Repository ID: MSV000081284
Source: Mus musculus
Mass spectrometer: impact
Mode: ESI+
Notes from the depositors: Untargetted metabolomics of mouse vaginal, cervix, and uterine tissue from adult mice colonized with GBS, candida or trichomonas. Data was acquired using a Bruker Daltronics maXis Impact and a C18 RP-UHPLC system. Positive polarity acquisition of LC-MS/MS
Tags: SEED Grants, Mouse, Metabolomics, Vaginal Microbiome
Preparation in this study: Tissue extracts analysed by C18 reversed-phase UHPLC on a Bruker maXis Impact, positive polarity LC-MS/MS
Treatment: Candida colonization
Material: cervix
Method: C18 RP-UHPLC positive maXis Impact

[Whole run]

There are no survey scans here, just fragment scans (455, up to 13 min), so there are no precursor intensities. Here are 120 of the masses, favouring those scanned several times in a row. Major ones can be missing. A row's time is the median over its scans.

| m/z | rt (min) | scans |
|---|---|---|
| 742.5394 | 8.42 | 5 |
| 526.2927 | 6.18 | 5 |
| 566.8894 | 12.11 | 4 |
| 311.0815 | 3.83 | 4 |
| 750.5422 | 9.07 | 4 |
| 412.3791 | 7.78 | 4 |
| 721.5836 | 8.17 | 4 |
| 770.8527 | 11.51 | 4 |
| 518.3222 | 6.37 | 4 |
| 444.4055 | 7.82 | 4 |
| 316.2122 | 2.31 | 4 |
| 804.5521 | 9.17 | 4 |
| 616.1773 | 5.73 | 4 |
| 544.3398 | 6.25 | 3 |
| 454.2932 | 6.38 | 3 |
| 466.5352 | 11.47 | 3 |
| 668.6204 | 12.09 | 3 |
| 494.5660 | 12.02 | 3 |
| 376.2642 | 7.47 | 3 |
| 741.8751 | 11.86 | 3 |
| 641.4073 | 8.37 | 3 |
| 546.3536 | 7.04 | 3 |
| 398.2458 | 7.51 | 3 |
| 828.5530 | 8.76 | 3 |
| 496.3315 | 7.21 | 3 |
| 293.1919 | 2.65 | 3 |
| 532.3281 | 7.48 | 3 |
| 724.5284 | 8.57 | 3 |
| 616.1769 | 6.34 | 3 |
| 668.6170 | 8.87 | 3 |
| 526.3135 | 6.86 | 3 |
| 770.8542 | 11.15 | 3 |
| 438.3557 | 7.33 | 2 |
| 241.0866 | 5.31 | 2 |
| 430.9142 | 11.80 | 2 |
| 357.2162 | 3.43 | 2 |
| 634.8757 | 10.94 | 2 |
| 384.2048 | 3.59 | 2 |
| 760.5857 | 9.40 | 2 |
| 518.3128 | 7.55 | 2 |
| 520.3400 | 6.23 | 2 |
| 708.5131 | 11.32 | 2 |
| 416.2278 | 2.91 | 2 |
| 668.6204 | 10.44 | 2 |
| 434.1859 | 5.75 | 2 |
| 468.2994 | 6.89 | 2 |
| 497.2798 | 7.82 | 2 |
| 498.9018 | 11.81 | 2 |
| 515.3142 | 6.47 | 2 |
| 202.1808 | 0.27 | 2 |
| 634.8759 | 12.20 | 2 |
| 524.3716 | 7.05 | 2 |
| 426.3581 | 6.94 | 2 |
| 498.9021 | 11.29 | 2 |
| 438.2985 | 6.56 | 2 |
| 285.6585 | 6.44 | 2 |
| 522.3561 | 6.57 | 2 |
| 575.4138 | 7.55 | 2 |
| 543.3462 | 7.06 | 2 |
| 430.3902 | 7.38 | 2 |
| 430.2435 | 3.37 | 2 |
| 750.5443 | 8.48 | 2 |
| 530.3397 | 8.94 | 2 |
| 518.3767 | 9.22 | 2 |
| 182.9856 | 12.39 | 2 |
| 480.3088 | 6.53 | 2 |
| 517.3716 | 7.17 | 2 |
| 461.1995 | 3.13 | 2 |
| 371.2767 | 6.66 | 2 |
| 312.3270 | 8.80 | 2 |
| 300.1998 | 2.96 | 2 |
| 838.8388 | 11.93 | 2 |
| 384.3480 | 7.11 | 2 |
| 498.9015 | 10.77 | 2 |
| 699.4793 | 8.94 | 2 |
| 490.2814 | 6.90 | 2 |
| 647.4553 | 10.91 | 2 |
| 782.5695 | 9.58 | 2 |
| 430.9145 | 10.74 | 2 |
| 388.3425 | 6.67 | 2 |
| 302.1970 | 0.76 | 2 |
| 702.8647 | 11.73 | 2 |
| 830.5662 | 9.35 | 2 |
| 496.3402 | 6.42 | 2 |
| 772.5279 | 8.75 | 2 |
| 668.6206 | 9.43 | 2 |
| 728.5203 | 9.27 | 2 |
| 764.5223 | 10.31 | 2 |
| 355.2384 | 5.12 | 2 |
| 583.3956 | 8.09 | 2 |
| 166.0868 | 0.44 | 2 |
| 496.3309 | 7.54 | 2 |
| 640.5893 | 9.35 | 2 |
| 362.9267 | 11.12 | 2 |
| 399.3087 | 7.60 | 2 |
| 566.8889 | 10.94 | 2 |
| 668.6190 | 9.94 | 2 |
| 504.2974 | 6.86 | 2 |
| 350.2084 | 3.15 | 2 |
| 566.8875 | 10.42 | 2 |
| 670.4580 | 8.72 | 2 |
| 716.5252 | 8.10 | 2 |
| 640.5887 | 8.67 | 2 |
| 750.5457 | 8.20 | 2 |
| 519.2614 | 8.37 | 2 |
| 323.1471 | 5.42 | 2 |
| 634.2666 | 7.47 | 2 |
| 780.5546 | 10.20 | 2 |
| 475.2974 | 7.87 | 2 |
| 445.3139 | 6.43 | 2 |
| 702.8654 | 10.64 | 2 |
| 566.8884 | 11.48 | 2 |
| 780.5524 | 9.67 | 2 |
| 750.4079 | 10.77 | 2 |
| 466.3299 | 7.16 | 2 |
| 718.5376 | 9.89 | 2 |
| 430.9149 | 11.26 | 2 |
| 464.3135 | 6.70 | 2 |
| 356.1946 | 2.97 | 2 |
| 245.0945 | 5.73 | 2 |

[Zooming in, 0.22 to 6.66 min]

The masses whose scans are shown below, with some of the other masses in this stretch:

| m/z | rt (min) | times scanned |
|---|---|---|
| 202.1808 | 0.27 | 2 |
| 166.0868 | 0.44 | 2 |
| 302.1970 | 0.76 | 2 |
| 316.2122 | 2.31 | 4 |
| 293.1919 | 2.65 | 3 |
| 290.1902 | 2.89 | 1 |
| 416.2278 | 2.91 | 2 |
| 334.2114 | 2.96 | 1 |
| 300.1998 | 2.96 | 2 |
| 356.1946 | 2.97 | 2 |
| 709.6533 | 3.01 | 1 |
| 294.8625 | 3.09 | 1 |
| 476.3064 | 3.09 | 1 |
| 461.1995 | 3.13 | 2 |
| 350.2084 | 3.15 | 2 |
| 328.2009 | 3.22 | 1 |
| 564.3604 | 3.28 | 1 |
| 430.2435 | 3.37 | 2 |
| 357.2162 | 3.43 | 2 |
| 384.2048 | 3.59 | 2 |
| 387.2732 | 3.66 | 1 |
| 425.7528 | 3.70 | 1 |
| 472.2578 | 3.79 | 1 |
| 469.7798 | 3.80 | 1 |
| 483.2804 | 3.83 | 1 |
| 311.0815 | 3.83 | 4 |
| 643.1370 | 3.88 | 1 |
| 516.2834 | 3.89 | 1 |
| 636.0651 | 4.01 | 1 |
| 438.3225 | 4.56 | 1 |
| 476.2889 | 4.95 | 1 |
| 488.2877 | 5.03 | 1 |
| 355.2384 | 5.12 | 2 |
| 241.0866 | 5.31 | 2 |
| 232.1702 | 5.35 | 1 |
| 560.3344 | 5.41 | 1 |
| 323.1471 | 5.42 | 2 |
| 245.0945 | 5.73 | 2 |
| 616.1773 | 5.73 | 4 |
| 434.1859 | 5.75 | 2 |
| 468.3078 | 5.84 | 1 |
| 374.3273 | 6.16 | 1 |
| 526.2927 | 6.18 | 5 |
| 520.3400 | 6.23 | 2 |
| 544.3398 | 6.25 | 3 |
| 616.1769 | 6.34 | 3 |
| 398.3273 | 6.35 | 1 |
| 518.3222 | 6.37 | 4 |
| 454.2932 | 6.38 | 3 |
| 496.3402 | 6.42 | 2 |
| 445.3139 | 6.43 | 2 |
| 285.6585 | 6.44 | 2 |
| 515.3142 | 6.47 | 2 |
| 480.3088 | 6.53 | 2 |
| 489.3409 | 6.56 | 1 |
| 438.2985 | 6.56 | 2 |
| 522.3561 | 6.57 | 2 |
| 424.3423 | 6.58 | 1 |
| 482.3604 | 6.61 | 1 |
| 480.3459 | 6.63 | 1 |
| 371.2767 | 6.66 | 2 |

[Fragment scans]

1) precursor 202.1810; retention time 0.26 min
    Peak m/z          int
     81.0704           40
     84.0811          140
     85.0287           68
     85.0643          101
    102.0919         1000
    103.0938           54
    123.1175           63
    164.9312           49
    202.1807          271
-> Putatively 4-Hydroxy-1-(2-hydroxyethyl)-2,2,6,6-tetramethylpiperidine (C11H23NO2, [M+H]+): CC1(C)CC(O)CC(C)(C)N1CCO.
Peak assignments:
  81.0704: C6H9+
  84.0811: C5H10N+ tetrahydropyridinium (piperidine type)
  85.0643: C5H9O+ loss of C6H15NO
  102.0919: C5H12NO+ loss of C6H12O
  123.1175: C9H15+
  202.1807: C11H24NO2+ precursor

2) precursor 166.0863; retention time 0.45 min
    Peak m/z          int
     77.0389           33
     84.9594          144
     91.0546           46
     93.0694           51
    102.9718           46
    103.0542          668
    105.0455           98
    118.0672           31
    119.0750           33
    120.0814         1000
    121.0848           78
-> [M+H]+, C9H11NO2, NC(Cc1ccccc1)C(=O)O, Phenylalanine [level 2]. (Carboxylic acids and derivatives).
Peak assignments:
  91.0546: C7H7+ benzyl/tropylium
  93.0694: C7H9+ (piece *Cc1ccccc1)
  103.0542: C8H7+ loss of CH5NO2
  120.0814: C8H10N+ phenylalanine immonium

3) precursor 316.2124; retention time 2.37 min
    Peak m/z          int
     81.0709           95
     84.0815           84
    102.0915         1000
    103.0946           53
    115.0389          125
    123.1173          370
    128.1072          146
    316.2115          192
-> Likely formula C16H29NO5 ([M+H]+, ion C16H30NO5+). (p = 0.91). Likely class: Fatty Acyls.
Peak assignments:
  81.0709: C6H9+
  84.0815: C5H10N+
  102.0915: C5H12NO+
  115.0389: C5H7O3+
  123.1173: C9H15+ loss of C7H15NO5
  128.1072: C7H14NO+ loss of C9H16O4
  316.2115: C16H30NO5+ precursor
Ranked candidates for C16H29NO5 [M+H]+:
  COC(=O)CCC(=O)OCCN1C(C)(C)CC(O)CC1(C)C, p=0.11
  CC1(C)CC(OC(=O)CCCC(=O)O)CC(C)(C)N1CCO (in silico), p=0.03
  COC(=O)CCC(=O)OC1CC(C)(C)N(CCO)C(C)(C)C1 (in silico), p=0.03
  something else, p=0.83

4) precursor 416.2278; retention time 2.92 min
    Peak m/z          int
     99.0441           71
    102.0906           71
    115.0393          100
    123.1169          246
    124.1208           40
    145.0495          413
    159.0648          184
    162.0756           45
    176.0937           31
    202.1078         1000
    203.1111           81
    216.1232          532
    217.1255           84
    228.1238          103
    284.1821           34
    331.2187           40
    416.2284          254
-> Likely formula C20H33NO8 ([M+H]+, ion C20H34NO8+). (p = 0.93).
Peak assignments:
  99.0441: C5H7O2+
  115.0393: C5H7O3+
  123.1169: C9H15+
  145.0495: C6H9O4+
  159.0648: C7H11O4+
  162.0756: C6H12NO4+
  202.1078: C9H16NO4+
  216.1232: C10H18NO4+
  228.1238: C11H18NO4+ loss of C9H16O4
  416.2284: C20H34NO8+ precursor
Ranked candidates for C20H33NO8 [M+H]+:
  COC(=O)CCC(=O)OC1CC(C)(C)N(CCOC(=O)CCC(=O)O)C(C)(C)C1 (in silico), p=0.21
  something else, p=0.79

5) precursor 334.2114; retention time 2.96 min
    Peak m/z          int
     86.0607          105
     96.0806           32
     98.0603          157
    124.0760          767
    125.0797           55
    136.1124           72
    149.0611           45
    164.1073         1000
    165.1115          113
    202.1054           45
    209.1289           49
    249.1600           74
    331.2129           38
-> Likely formula C18H27N3O3 ([M+H]+, ion C18H28N3O3+). (p = 0.90).
Peak assignments:
  86.0607: C4H8NO+
  98.0603: C5H8NO+
  124.0760: C7H10NO+
  136.1124: C9H14N+ loss of C9H14N2O3
  164.1073: C10H14NO+ loss of C8H14N2O2
  209.1289: C11H17N2O2+ loss of C7H11NO
  249.1600: C14H21N2O2+ loss of C4H7NO
Ranked candidates for C18H27N3O3 [M+H]+:
  O=C1CCCN1C=CCC(CCN1CCCC1=O)N1CCCC1=O (in silico), p=0.07
  O=C1CCCN1C1CC(N2CCCC2=O)CC(N2CCCC2=O)C1 (in silico), p=0.03
  something else, p=0.90

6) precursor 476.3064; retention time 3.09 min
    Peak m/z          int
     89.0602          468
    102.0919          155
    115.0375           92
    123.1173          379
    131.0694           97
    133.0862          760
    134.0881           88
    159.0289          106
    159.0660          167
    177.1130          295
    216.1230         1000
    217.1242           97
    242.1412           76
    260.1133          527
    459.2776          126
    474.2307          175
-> Ion formula C20H46NO11+; adduct and structure open. (p = 0.93). Likely class: Organooxygen compounds.
Peak assignments:
  89.0602: C4H9O2+
  123.1173: C9H15+
  133.0862: C6H13O3+
  159.0289: C6H7O5+
  159.0660: C7H11O4+
  177.1130: C8H17O4+
  216.1230: C10H18NO4+
  260.1133: C11H18NO6+

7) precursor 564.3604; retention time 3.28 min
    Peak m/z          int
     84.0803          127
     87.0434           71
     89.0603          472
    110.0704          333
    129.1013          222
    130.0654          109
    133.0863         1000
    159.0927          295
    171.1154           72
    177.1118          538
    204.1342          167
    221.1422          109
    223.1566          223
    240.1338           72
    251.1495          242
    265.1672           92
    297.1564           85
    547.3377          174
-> Ion formula C24H54NO13+; adduct and structure open. (p = 0.96).
Peak assignments:
  87.0434: C4H7O2+
  89.0603: C4H9O2+
  133.0863: C6H13O3+
  177.1118: C8H17O4+
  221.1422: C13H19NO2+•
  223.1566: C13H21NO2+•
  251.1495: C11H23O6+
  297.1564: C12H25O8+

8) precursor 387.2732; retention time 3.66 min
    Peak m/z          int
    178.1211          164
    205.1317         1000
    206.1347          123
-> Ion formula C20H36N4NaO2+; adduct and structure open. (p = 0.98).
Peak assignments:
  178.1211: C9H17NNaO+
  205.1317: C10H18N2NaO+ loss of C10H18N2O

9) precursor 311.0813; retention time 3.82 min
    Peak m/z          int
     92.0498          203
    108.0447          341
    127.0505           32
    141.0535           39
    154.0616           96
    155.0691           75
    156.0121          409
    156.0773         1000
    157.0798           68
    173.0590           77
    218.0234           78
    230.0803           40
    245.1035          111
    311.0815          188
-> Ion formula C12H15N4O4S+; adduct and structure open. (p = 1.00). Likely class: Benzene and substituted derivatives.
Peak assignments:
  92.0498: C6H6N+
  108.0447: C6H6NO+
  154.0616: C6H8N3O2+ loss of C6H7NO2S
  156.0121: C6H6NO2S+ loss of C6H9N3O2
  156.0773: C6H10N3O2+ loss of C6H5NO2S
  218.0234: C6H8N3O4S+ loss of C6H7N
  245.1035: C12H13N4O2+ loss of H2O2S
  311.0815: C12H15N4O4S+ precursor

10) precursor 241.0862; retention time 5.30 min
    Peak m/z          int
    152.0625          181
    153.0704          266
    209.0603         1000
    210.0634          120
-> Neutral formula C15H12O3 ([M+H]+); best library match Methyl 2-benzoylbenzoate, SMILES COC(=O)c1ccccc1C(=O)c1ccccc1.
Peak assignments:
  152.0625: C12H8+•
  153.0704: C12H9+ loss of C3H4O3
  209.0603: C14H9O2+ loss of CH4O

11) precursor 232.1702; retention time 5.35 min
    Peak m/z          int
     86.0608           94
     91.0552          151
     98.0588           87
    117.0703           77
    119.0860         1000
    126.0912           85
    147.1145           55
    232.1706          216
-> Ion formula C15H22NO+; adduct and structure open. (p = 1.00). Likely class: Benzene and substituted derivatives.
Peak assignments:
  86.0608: C4H8NO+ loss of C11H14
  91.0552: C7H7+ loss of C8H15NO
  117.0703: C9H9+ loss of C6H13NO
  119.0860: C9H11+ loss of C6H11NO
  126.0912: C7H12NO+ loss of C8H10
  232.1706: C15H22NO+ precursor

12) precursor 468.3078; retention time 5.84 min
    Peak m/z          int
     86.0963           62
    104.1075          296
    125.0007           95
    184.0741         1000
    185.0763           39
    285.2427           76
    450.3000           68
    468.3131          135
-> Lipid: LPC 14:0 (C22H46NO7P, [M+H]+). Branching and the place of the chain on the backbone are not determined.
Peak assignments:
  86.0963: C5H12N+
  104.1075: C5H14NO+
  125.0007: C2H6O4P+
  184.0741: C5H15NO4P+
  285.2427: C17H33O3+ loss of C5H14NO4P
  450.3000: C22H45NO6P+ loss of H2O
  468.3131: C22H47NO7P+ precursor

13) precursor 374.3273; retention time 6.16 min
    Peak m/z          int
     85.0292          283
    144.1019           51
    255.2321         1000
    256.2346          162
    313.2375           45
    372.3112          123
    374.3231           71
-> Tentative composition C21H44NO4+. (p = 0.90).
Peak assignments:
  85.0292: C4H5O2+
  144.1019: C7H14NO2+
  255.2321: C16H31O2+ loss of C5H13NO2
  374.3231: C21H44NO4+ precursor

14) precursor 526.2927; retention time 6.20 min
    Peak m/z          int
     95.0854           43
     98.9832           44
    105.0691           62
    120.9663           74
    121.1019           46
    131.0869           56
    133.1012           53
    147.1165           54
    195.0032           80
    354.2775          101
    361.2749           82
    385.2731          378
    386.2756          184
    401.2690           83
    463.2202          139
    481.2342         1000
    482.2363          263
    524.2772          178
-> lysophosphatidylethanolamine; LPE 22:6; C27H44NO7P; [M+H]+. The chain is known only by its carbons and double bonds.
Peak assignments:
  95.0854: C7H11+
  121.1019: C9H13+
  133.1012: C10H13+
  147.1165: C11H15+
  361.2749: C23H37O3+ loss of C4H8NO4P
  481.2342: C25H38O7P+ loss of C2H7N

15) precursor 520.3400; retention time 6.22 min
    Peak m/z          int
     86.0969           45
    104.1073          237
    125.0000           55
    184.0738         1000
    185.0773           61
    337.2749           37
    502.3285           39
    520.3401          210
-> Fragments are those of a lysophosphatidylcholine. Mass fits LPC 18:2, C26H50NO7P, as [M+H]+.
Peak assignments:
  86.0969: C5H12N+
  104.1073: C5H14NO+
  125.0000: C2H6O4P+
  184.0738: C5H15NO4P+
  520.3401: C26H51NO7P+ precursor

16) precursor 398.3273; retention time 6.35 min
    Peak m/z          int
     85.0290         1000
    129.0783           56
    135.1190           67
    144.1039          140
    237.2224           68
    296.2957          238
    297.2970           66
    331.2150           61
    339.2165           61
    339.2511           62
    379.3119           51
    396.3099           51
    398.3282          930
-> Ion formula C23H44NO4+; adduct and structure open. (p = 1.00). Likely class: Fatty Acyls.
Peak assignments:
  85.0290: C4H5O2+
  237.2224: C16H29O+ loss of C7H15NO3
  296.2957: C19H38NO+ loss of C4H6O3
  398.3282: C23H44NO4+ precursor

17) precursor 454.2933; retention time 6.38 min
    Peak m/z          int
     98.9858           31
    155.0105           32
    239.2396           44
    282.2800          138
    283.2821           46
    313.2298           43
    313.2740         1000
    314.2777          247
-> Level 3: LPE 16:0 | C21H44NO7P | [M+H]+. Branching and the place of the chain on the backbone are not determined.
Peak assignments:
  282.2800: C18H36NO+ loss of C3H9O6P
  313.2740: C19H37O3+ loss of C2H8NO4P

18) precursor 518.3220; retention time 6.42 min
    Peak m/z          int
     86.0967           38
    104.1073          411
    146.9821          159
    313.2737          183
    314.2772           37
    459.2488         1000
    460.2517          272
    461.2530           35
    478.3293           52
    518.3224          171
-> Tentative: LPC 16:0 (C24H50NO7P, [M+Na]+).
Peak assignments:
  86.0967: C5H12N+
  104.1073: C5H14NO+
  146.9821: C2H5NaO4P+
  313.2737: C19H37O3+
  459.2488: C21H41NaO7P+ loss of C3H9N

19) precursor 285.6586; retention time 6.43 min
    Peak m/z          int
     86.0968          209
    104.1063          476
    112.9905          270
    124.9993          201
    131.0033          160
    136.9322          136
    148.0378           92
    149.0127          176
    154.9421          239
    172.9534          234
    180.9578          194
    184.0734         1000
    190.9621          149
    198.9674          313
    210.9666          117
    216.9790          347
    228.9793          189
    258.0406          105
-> Reads as inorganic or metal-containing ion. A better scan would help confirm this. (p = 0.78)

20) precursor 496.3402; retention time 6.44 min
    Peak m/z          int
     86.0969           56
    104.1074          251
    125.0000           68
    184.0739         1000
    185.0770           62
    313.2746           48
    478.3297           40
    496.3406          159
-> Appears at about the same time as scan 18, and together they fit one molecule, C24H50NO7P, as [M+Na]+ there and [M+H]+ here. LPC 16:0, C24H50NO7P, [M+H]+; lysophosphatidylcholine by its class-specific fragments. Branching and the place of the chain on the backbone are not determined.
Peak assignments:
  86.0969: C5H12N+
  104.1074: C5H14NO+
  125.0000: C2H6O4P+
  184.0739: C5H15NO4P+
  313.2746: C19H37O3+ loss of C5H14NO4P
  496.3406: C24H51NO7P+ precursor

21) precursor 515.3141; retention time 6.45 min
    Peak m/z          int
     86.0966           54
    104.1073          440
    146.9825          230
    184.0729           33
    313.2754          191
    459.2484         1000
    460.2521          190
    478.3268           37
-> By mass alone: 104.1073 C5H14NO+, 86.0966 C5H12N+. No confident formula. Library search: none.

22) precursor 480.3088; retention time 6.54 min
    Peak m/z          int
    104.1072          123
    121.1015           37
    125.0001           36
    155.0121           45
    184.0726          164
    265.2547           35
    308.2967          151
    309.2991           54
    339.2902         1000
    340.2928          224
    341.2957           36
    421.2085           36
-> Ion formula C23H47NO7P+; adduct and structure open. (p = 1.00).
Peak assignments:
  104.1072: C5H14NO+
  308.2967: C20H38NO+ loss of C3H9O6P
  339.2902: C21H39O3+ loss of C2H8NO4P

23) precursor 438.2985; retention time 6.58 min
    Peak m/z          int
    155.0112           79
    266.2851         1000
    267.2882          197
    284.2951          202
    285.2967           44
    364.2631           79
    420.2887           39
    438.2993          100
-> LPE O-16:1, C21H44NO6P, [M+H]+ (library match). Double-bond position and branching are not determined. (ether lysophosphatidylethanolamine).
Peak assignments:
  155.0112: C3H8O5P+
  266.2851: C18H36N+ loss of C3H9O6P
  284.2951: C18H38NO+ loss of C3H7O5P
  420.2887: C21H43NO5P+ loss of H2O
  438.2993: C21H45NO6P+ precursor

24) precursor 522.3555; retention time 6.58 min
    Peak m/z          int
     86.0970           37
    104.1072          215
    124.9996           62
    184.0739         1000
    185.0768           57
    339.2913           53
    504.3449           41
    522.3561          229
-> Level 3: LPC 18:1 | C26H52NO7P | [M+H]+.
Peak assignments:
  104.1072: C5H14NO+
  124.9996: C2H6O4P+
  184.0739: C5H15NO4P+
  339.2913: C21H39O3+ loss of C5H14NO4P
  504.3449: C26H51NO6P+ loss of H2O
  522.3561: C26H53NO7P+ precursor

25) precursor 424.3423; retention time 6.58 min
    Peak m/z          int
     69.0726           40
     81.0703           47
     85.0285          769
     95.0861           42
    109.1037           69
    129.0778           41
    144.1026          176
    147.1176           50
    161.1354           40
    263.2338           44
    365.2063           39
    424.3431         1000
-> Ion formula C25H46NO4+; adduct and structure open. (p = 1.00).
Peak assignments:
  81.0703: C6H9+
  85.0285: C4H5O2+
  95.0861: C7H11+
  144.1026: C7H14NO2+
  147.1176: C11H15+
  424.3431: C25H46NO4+ precursor

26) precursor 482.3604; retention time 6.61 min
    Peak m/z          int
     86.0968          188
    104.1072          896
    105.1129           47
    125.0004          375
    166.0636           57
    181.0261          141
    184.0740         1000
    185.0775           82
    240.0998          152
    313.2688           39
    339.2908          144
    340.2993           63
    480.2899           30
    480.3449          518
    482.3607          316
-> Probably LPC O-16:0, C24H52NO6P, as [M+H]+. (p = 0.75).
Peak assignments:
  86.0968: C5H12N+
  104.1072: C5H14NO+
  125.0004: C2H6O4P+
  166.0636: C5H13NO3P+
  181.0261: C5H10O5P+
  184.0740: C5H15NO4P+
  240.0998: C8H19NO5P+
  339.2908: C21H39O3+
  482.3607: C24H53NO6P+ precursor

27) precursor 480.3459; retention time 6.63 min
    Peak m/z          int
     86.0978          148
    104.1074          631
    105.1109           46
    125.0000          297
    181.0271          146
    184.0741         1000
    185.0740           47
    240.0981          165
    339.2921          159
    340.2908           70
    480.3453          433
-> Likely formula C24H50NO6P ([M+H]+, ion C24H51NO6P+). (p = 0.98). Likely class: Glycerophospholipids.
Peak assignments:
  104.1074: C5H14NO+
  125.0000: C2H6O4P+
  181.0271: C5H10O5P+
  184.0741: C5H15NO4P+
  339.2921: C21H39O3+
  480.3453: C24H51NO6P+ precursor

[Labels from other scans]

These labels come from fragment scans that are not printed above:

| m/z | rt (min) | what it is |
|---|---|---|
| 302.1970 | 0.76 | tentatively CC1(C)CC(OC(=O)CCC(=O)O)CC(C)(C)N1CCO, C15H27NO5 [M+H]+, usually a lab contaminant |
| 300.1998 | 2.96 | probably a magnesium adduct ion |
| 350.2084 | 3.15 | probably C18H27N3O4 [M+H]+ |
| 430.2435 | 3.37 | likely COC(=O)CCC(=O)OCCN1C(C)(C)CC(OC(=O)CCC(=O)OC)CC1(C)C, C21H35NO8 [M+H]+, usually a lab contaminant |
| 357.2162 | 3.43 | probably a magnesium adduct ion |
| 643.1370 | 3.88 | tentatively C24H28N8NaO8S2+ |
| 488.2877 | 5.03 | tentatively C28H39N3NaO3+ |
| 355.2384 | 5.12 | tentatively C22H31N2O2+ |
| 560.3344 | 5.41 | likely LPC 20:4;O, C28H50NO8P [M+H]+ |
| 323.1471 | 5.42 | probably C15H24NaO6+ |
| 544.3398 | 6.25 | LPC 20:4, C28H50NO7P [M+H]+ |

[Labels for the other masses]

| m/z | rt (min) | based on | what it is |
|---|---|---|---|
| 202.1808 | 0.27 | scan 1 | putatively 4-Hydroxy-1-(2-hydroxyethyl)-2,2,6,6-tetramethylpiperidine, C11H23NO2 [M+H]+, usually a lab contaminant |
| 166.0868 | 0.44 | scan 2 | putatively Phenylalanine, C9H11NO2 [M+H]+ |
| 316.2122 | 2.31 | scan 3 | probably C16H29NO5 [M+H]+ |
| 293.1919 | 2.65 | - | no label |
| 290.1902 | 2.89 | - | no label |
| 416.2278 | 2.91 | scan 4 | probably C20H33NO8 [M+H]+ |
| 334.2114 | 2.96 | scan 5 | probably C18H27N3O3 [M+H]+ |
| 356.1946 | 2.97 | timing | probably [M+Na]+ of the molecule that gives 334.2114 (C18H27N3O3) |
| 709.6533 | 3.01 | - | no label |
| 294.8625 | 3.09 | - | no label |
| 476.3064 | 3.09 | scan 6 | C20H46NO11+ |
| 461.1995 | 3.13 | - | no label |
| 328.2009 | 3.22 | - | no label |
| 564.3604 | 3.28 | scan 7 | C24H54NO13+ |
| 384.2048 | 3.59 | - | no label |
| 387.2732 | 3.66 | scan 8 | C20H36N4NaO2+ |
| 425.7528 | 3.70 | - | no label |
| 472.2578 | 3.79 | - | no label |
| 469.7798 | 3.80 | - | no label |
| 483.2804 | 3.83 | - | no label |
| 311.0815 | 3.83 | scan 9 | C12H15N4O4S+ |
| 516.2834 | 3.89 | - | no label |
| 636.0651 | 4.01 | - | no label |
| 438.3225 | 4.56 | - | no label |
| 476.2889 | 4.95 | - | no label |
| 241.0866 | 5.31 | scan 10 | putatively Methyl 2-benzoylbenzoate, C15H12O3 [M+H]+, usually a lab contaminant |
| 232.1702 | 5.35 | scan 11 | C15H22NO+ |
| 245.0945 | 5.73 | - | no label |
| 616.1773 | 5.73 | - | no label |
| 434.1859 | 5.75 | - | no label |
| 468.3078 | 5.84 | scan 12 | LPC 14:0, C22H46NO7P [M+H]+ |
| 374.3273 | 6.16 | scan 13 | tentatively C21H44NO4+ |
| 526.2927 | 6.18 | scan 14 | LPE 22:6, C27H44NO7P [M+H]+ |
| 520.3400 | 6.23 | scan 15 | LPC 18:2, C26H50NO7P [M+H]+ |
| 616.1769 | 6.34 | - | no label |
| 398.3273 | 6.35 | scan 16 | C23H44NO4+ |
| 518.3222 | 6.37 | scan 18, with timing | probably [M+Na]+ of the molecule that gives 496.3402 (LPC 16:0) |
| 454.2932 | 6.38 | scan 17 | LPE 16:0, C21H44NO7P [M+H]+ |
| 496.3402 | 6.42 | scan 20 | LPC 16:0, C24H50NO7P [M+H]+ |
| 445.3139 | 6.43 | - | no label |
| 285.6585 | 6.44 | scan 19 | probably an inorganic or metal-containing ion |
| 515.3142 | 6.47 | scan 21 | no label |
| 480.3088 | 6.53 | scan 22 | C23H47NO7P+ |
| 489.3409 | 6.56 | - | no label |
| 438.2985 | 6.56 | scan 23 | putatively LPE O-16:1, C21H44NO6P [M+H]+ |
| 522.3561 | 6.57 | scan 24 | LPC 18:1, C26H52NO7P [M+H]+ |
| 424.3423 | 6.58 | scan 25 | C25H46NO4+ |
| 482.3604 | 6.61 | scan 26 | likely LPC O-16:0, C24H52NO6P [M+H]+ |
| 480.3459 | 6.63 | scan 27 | probably C24H50NO6P [M+H]+ |
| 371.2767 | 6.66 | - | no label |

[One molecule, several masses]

- At 2.96 min, 2 masses probably come from one molecule, C18H27N3O3: 334.2114 [M+H]+ and 356.1946 [M+Na]+.
- At 6.42 min, 2 masses probably come from one molecule, LPC 16:0 (C24H50NO7P): 496.3402 [M+H]+ and 518.3222 [M+Na]+.